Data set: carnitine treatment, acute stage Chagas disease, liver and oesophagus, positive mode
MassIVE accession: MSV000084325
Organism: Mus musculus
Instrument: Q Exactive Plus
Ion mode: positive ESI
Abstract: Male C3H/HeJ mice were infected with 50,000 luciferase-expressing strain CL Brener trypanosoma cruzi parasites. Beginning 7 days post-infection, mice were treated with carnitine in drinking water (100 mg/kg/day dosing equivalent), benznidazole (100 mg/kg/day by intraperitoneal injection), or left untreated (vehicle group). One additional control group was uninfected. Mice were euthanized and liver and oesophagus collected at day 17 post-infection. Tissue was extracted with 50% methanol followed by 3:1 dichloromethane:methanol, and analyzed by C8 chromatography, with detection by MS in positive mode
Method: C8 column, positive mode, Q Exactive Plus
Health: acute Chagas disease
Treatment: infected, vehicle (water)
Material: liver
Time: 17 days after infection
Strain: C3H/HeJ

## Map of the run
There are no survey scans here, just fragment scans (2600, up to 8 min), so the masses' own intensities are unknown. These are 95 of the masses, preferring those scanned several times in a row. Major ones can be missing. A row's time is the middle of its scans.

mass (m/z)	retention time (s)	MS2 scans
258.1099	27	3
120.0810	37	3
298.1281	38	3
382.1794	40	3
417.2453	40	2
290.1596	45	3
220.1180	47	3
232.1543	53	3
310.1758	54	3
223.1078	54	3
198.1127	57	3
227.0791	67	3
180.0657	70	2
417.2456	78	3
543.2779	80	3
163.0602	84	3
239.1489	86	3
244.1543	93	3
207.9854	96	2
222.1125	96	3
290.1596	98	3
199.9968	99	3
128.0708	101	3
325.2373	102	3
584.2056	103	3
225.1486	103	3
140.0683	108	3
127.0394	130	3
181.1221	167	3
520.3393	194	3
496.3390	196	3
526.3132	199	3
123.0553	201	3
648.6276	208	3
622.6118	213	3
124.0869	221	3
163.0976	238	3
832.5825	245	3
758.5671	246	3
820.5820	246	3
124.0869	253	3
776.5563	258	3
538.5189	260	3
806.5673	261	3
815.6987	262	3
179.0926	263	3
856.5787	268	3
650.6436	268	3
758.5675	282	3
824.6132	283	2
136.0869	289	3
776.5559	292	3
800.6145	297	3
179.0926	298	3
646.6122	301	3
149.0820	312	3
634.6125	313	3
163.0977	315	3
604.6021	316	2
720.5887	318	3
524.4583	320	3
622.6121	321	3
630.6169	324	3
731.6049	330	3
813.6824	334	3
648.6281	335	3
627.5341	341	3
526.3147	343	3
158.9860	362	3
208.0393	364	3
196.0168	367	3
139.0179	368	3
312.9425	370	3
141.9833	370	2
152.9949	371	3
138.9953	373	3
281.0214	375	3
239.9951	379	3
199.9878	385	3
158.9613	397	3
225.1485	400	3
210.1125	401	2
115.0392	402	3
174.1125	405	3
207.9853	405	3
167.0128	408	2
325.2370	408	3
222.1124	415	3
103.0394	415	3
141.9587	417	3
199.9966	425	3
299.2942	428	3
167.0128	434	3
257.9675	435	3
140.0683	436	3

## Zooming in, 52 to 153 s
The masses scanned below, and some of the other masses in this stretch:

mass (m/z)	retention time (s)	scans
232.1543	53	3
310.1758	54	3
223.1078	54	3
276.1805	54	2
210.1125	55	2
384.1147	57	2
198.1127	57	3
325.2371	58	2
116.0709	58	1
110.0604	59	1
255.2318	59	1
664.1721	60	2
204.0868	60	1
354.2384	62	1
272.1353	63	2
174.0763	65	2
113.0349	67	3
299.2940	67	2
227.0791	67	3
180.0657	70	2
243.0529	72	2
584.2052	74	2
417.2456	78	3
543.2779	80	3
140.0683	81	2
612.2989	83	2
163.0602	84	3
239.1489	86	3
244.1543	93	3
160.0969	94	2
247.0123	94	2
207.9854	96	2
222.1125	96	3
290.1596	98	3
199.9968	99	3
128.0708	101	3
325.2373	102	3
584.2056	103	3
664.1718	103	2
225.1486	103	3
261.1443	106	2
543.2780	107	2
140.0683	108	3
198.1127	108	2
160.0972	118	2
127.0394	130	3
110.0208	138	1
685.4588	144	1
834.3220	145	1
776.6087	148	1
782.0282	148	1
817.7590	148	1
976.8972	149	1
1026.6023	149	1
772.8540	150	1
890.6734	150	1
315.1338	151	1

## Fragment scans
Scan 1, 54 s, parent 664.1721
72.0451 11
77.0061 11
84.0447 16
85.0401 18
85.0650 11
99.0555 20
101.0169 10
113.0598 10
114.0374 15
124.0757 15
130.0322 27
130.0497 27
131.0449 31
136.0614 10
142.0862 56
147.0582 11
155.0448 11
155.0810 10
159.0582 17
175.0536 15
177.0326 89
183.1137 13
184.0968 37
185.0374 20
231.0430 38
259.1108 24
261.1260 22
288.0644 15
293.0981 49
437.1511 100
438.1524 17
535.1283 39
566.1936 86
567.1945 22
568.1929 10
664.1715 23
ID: Low-mass fragments fit 130.0497 C5H8NO3+, 99.0555 C4H7N2O+, 85.0401 C3H5N2O+, 84.0447 C4H6NO+, 72.0451 C3H6NO+. Often a marker: 84.0447 (glutamate or glutamine fragment); isomers are possible.

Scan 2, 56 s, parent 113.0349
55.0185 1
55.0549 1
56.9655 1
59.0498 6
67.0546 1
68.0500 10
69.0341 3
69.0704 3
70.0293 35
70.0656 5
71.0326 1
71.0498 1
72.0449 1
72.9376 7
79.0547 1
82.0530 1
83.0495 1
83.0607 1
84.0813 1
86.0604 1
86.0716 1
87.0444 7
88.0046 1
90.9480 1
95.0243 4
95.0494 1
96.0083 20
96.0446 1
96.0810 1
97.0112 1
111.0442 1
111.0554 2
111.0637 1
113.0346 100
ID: Precursor loses NH3 to 96.0083, H2O to 95.0243, HNCO to 70.0293. Assigned ions: 96.0083 C4H2NO2+, 95.0243 C4H3N2O+, 70.0293 C3H4NO+. [M+H]+ of C4H4N2O2; best candidate, uncertain: Uracil, O=c1cc[nH]c(=O)[nH]1.
Candidates for C4H4N2O2 [M+H]+, with the chance of each: Uracil, O=c1cc[nH]c(=O)[nH]1: 0.57; other: 0.43

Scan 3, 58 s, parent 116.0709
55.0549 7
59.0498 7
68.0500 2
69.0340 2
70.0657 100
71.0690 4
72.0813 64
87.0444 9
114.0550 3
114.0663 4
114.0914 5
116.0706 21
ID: Precursor loses CO2 to 72.0813, CH2O2 to 70.0657. Assigned product ions: 87.0444 C4H7O2+, 72.0813 C4H10N+, 70.0657 C4H8N+, 59.0498 C3H7O+, 55.0549 C4H7+. [M+H]+ of C5H9NO2; best candidate, uncertain: Proline, O=C(O)C1CCCN1.
Candidates for C5H9NO2 [M+H]+, with the chance of each: Proline, O=C(O)C1CCCN1: 0.68; 2-imino-3-methylbutanoic acid, CC(C)C(=N)C(=O)O: 0.04; 2-(prop-1-enylamino)acetic acid, CC=CNCC(=O)O: 0.03; other: 0.25

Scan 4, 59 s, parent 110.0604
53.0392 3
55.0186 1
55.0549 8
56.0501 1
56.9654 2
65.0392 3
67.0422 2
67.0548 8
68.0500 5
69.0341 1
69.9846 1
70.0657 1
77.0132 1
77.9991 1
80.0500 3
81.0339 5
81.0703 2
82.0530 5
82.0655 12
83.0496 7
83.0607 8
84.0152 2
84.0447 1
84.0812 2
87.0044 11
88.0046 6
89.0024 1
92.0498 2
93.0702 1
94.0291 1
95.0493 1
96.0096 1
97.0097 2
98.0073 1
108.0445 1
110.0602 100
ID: Precursor loses HCN to 83.0496, CO to 82.0655, C2H2O to 68.0500, HNCO to 67.0548. Composition C6H8NO+; not identified further. This scan alone may not settle the call.

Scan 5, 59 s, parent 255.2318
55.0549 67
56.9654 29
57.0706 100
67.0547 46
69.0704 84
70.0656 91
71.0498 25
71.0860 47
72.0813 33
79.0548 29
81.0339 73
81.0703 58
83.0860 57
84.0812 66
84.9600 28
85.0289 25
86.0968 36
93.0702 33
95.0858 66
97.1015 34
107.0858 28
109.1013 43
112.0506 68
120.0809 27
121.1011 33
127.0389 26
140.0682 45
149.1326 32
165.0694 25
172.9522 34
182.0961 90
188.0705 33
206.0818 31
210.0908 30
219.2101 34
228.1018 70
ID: Low-mass fragments fit 95.0858 C7H11+, 81.0703 C6H9+, 69.0704 C5H9+, 57.0706 C4H9+, 55.0549 C4H7+.

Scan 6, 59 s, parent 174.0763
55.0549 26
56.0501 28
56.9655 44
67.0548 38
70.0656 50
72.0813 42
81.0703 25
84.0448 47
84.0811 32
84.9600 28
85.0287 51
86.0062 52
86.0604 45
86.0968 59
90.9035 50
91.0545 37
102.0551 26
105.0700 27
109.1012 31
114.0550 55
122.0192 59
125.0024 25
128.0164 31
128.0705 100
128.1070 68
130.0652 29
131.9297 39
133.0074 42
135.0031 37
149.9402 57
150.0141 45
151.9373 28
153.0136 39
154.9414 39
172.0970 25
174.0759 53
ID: Precursor loses CH2O2 to 128.0705, C2H4O2 to 114.0550. Composition C7H12NO4+; not identified further. This scan alone may not settle the call.

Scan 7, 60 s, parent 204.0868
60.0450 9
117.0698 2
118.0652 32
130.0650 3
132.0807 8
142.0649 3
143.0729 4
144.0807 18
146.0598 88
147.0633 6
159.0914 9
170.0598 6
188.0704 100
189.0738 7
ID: Tentative composition C8H14NO5+. This scan alone may not settle the call. Much of the strong signal is not assigned to this ion.

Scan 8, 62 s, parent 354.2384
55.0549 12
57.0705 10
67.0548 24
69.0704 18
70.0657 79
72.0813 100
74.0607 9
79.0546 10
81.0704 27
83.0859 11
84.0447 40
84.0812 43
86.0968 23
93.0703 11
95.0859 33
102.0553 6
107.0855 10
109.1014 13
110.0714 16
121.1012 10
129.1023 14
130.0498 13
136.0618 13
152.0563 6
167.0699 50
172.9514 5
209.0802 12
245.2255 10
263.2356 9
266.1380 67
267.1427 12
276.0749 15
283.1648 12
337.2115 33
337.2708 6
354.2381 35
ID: Tentative composition C18H32N3O4+.
Candidates for C18H31N3O4 [M+H]+, with the chance of each: COc1cc(CCC(=O)NCCCNCCCCN)cc(OC)c1O (in silico): 0.16; other: 0.84

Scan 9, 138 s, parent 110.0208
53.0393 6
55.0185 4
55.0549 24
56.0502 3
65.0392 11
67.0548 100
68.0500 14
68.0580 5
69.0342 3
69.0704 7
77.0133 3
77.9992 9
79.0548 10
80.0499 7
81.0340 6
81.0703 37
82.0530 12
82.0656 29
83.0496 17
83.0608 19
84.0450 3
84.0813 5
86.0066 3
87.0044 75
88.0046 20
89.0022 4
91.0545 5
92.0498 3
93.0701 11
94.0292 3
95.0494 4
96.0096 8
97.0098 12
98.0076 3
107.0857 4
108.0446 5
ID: Low-mass fragments fit 65.0392 C5H5+.

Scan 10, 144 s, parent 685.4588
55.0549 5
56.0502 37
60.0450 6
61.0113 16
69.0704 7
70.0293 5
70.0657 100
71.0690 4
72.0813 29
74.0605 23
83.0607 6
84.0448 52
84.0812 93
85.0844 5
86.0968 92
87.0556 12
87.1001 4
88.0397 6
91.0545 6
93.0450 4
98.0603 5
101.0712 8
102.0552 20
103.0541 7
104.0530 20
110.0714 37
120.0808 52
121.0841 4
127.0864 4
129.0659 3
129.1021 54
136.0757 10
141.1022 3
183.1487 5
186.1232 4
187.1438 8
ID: Low-mass fragments fit 120.0808 C8H10N+, 86.0968 C5H12N+, 84.0812 C5H10N+, 84.0448 C4H6NO+, 70.0657 C4H8N+. Often a marker: 120.0808 (phenylalanine immonium), 86.0968 (leucine or isoleucine immonium), 84.0812 (lysine or pipecolate immonium); isomers are possible.

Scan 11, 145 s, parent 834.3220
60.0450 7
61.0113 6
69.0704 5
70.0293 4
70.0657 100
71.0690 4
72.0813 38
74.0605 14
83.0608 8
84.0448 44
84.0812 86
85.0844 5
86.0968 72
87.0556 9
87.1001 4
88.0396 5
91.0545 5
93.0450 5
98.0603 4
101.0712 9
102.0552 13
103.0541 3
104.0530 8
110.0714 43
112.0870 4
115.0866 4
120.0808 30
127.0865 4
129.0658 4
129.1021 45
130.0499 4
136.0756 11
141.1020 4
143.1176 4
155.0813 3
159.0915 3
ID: Low-mass fragments fit 110.0714 C5H8N3+, 86.0968 C5H12N+, 84.0812 C5H10N+, 84.0448 C4H6NO+, 70.0657 C4H8N+. Often a marker: 110.0714 (histidine immonium), 86.0968 (leucine or isoleucine immonium), 84.0812 (lysine or pipecolate immonium); isomers are possible.

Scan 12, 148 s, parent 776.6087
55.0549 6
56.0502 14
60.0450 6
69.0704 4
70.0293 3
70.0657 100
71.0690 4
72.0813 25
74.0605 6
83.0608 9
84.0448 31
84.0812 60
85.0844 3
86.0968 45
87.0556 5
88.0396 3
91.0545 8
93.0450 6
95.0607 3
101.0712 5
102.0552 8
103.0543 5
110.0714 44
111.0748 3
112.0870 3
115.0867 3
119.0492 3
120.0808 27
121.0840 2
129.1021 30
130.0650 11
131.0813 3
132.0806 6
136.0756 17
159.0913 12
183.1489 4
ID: Low-mass fragments fit 110.0714 C5H8N3+, 86.0968 C5H12N+, 84.0812 C5H10N+, 84.0448 C4H6NO+, 70.0657 C4H8N+. Often a marker: 110.0714 (histidine immonium), 86.0968 (leucine or isoleucine immonium), 84.0812 (lysine or pipecolate immonium); isomers are possible.

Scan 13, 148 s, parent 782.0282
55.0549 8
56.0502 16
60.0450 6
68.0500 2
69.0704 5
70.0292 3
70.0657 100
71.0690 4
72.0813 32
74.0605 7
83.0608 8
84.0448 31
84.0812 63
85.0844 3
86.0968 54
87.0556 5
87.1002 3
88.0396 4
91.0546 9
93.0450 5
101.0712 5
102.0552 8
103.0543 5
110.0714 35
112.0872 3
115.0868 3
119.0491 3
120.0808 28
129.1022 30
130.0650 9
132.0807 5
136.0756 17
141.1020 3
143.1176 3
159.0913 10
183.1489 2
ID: Low-mass fragments fit 110.0714 C5H8N3+, 86.0968 C5H12N+, 84.0812 C5H10N+, 72.0813 C4H10N+, 70.0657 C4H8N+. Often a marker: 110.0714 (histidine immonium), 86.0968 (leucine or isoleucine immonium), 84.0812 (lysine or pipecolate immonium); isomers are possible.

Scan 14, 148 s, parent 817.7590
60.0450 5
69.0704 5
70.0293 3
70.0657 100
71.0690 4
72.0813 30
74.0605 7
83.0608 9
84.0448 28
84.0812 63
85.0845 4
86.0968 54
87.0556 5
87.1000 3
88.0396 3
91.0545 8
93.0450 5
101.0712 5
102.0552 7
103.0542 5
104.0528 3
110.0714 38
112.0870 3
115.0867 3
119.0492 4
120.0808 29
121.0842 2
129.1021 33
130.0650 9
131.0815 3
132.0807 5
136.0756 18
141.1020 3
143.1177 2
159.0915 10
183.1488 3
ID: Low-mass fragments fit 110.0714 C5H8N3+, 86.0968 C5H12N+, 84.0812 C5H10N+, 72.0813 C4H10N+, 70.0657 C4H8N+. Often a marker: 110.0714 (histidine immonium), 86.0968 (leucine or isoleucine immonium), 84.0812 (lysine or pipecolate immonium); isomers are possible.

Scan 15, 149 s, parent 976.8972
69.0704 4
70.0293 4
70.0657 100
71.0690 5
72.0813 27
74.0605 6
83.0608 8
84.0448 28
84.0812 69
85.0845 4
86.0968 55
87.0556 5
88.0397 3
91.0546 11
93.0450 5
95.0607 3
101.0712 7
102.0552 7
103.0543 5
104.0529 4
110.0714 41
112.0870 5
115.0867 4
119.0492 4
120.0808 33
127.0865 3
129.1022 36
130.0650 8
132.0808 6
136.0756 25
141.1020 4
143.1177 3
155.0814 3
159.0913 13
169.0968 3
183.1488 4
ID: Low-mass fragments fit 120.0808 C8H10N+, 110.0714 C5H8N3+, 86.0968 C5H12N+, 84.0812 C5H10N+, 70.0657 C4H8N+. Often a marker: 120.0808 (phenylalanine immonium), 110.0714 (histidine immonium), 86.0968 (leucine or isoleucine immonium); isomers are possible.

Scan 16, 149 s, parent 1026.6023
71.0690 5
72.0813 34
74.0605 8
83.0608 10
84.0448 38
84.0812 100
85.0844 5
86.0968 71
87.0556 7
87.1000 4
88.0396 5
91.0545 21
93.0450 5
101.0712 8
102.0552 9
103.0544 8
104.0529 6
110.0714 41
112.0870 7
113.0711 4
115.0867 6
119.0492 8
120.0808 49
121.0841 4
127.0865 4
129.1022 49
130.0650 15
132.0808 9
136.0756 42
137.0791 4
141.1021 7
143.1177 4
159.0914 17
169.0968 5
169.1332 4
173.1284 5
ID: Low-mass fragments fit 120.0808 C8H10N+, 110.0714 C5H8N3+, 86.0968 C5H12N+, 84.0812 C5H10N+, 84.0448 C4H6NO+. Often a marker: 120.0808 (phenylalanine immonium), 110.0714 (histidine immonium), 86.0968 (leucine or isoleucine immonium); isomers are possible.

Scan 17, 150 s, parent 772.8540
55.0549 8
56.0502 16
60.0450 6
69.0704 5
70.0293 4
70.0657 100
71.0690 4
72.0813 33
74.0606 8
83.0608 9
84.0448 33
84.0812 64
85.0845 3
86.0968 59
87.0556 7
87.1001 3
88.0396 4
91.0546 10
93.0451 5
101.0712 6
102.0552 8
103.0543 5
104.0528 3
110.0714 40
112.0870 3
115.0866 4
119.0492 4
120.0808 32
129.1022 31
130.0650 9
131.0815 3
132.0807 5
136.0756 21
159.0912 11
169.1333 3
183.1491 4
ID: Low-mass fragments fit 110.0714 C5H8N3+, 86.0968 C5H12N+, 84.0812 C5H10N+, 84.0448 C4H6NO+, 70.0657 C4H8N+. Often a marker: 110.0714 (histidine immonium), 86.0968 (leucine or isoleucine immonium), 84.0812 (lysine or pipecolate immonium); isomers are possible.

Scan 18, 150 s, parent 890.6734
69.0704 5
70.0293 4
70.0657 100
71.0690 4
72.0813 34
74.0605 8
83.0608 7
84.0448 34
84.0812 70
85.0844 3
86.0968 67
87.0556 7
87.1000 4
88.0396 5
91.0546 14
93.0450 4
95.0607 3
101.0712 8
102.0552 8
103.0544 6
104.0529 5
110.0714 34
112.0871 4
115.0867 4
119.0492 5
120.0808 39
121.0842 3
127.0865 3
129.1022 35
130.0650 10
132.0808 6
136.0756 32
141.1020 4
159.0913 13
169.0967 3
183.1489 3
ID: Low-mass fragments fit 120.0808 C8H10N+, 110.0714 C5H8N3+, 86.0968 C5H12N+, 84.0812 C5H10N+, 70.0657 C4H8N+. Often a marker: 120.0808 (phenylalanine immonium), 110.0714 (histidine immonium), 86.0968 (leucine or isoleucine immonium); isomers are possible.

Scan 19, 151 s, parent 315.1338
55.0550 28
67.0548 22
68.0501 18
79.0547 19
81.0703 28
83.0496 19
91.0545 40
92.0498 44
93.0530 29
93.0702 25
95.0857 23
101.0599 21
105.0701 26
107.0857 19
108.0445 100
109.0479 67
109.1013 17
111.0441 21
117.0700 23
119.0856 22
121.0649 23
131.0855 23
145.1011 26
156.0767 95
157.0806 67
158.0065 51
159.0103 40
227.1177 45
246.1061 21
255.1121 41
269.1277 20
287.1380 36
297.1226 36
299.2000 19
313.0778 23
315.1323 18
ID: C17H19N2O4+; most likely C17H18N2O4 as [M+H]+. No structure assigned. This scan alone may not settle the call.
Candidates for C17H18N2O4 [M+H]+, with the chance of each: C=CC1=C(C)C(=O)NC1=Cc1[nH]c(C=O)c(CCC(=O)O)c1C: 0.20; C=CC1=C(C)C(=Cc2[nH]c(C=O)c(CCC(=O)O)c2C)NC1=O: 0.04; other: 0.76

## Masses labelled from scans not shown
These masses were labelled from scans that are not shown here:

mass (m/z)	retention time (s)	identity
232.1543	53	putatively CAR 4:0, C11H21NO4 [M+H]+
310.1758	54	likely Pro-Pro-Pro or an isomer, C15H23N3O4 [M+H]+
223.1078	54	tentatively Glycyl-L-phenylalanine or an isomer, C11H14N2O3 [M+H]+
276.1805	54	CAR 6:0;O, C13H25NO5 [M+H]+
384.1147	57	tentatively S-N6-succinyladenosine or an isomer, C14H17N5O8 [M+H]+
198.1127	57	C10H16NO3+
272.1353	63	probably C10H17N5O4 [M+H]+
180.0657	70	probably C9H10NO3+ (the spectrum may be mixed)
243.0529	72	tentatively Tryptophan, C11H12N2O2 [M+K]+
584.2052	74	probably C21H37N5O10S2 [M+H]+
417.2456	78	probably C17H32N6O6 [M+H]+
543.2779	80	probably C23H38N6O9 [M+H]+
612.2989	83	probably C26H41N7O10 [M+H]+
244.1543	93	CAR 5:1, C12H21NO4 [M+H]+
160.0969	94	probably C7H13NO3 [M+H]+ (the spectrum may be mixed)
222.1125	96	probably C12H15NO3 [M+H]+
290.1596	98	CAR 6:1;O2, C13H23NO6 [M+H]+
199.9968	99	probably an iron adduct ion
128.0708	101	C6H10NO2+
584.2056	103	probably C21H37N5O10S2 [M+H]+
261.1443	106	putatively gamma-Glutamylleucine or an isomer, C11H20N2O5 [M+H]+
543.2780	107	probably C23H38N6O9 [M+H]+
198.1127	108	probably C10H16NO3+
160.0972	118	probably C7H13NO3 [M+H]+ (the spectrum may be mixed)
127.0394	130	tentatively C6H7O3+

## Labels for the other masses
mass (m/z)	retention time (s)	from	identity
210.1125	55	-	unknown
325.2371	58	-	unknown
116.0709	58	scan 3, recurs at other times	tentatively Proline, C5H9NO2 [M+H]+ (perhaps background, or a peak's tail)
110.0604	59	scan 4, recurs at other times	probably C6H8NO+ (perhaps background, or a peak's tail)
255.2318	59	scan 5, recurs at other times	unknown (perhaps background, or a peak's tail)
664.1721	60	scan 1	unknown
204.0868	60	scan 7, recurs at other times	tentatively C8H14NO5+ (the spectrum may be mixed) (perhaps background, or a peak's tail)
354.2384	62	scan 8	tentatively C18H32N3O4+
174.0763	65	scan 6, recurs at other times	probably C7H12NO4+ (perhaps background, or a peak's tail)
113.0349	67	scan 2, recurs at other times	tentatively Uracil, C4H4N2O2 [M+H]+ (perhaps background, or a peak's tail)
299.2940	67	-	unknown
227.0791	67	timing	probably [M+Na]+ of the molecule that gives 243.0529 (tentatively Tryptophan)
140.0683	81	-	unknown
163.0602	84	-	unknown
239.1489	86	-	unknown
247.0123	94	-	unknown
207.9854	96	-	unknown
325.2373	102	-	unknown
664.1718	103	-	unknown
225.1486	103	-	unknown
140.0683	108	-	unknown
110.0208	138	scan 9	unknown
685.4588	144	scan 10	unknown
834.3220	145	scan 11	unknown
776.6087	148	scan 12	unknown
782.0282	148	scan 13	unknown
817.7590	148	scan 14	unknown
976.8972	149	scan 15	unknown
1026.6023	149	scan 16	unknown
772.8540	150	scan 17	unknown
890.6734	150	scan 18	unknown
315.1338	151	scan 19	probably C17H18N2O4 [M+H]+

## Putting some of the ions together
- At 72 s, 2 masses probably come from one molecule, tentatively Tryptophan (C11H12N2O2): 243.0529 [M+K]+ and 227.0791 [M+Na]+.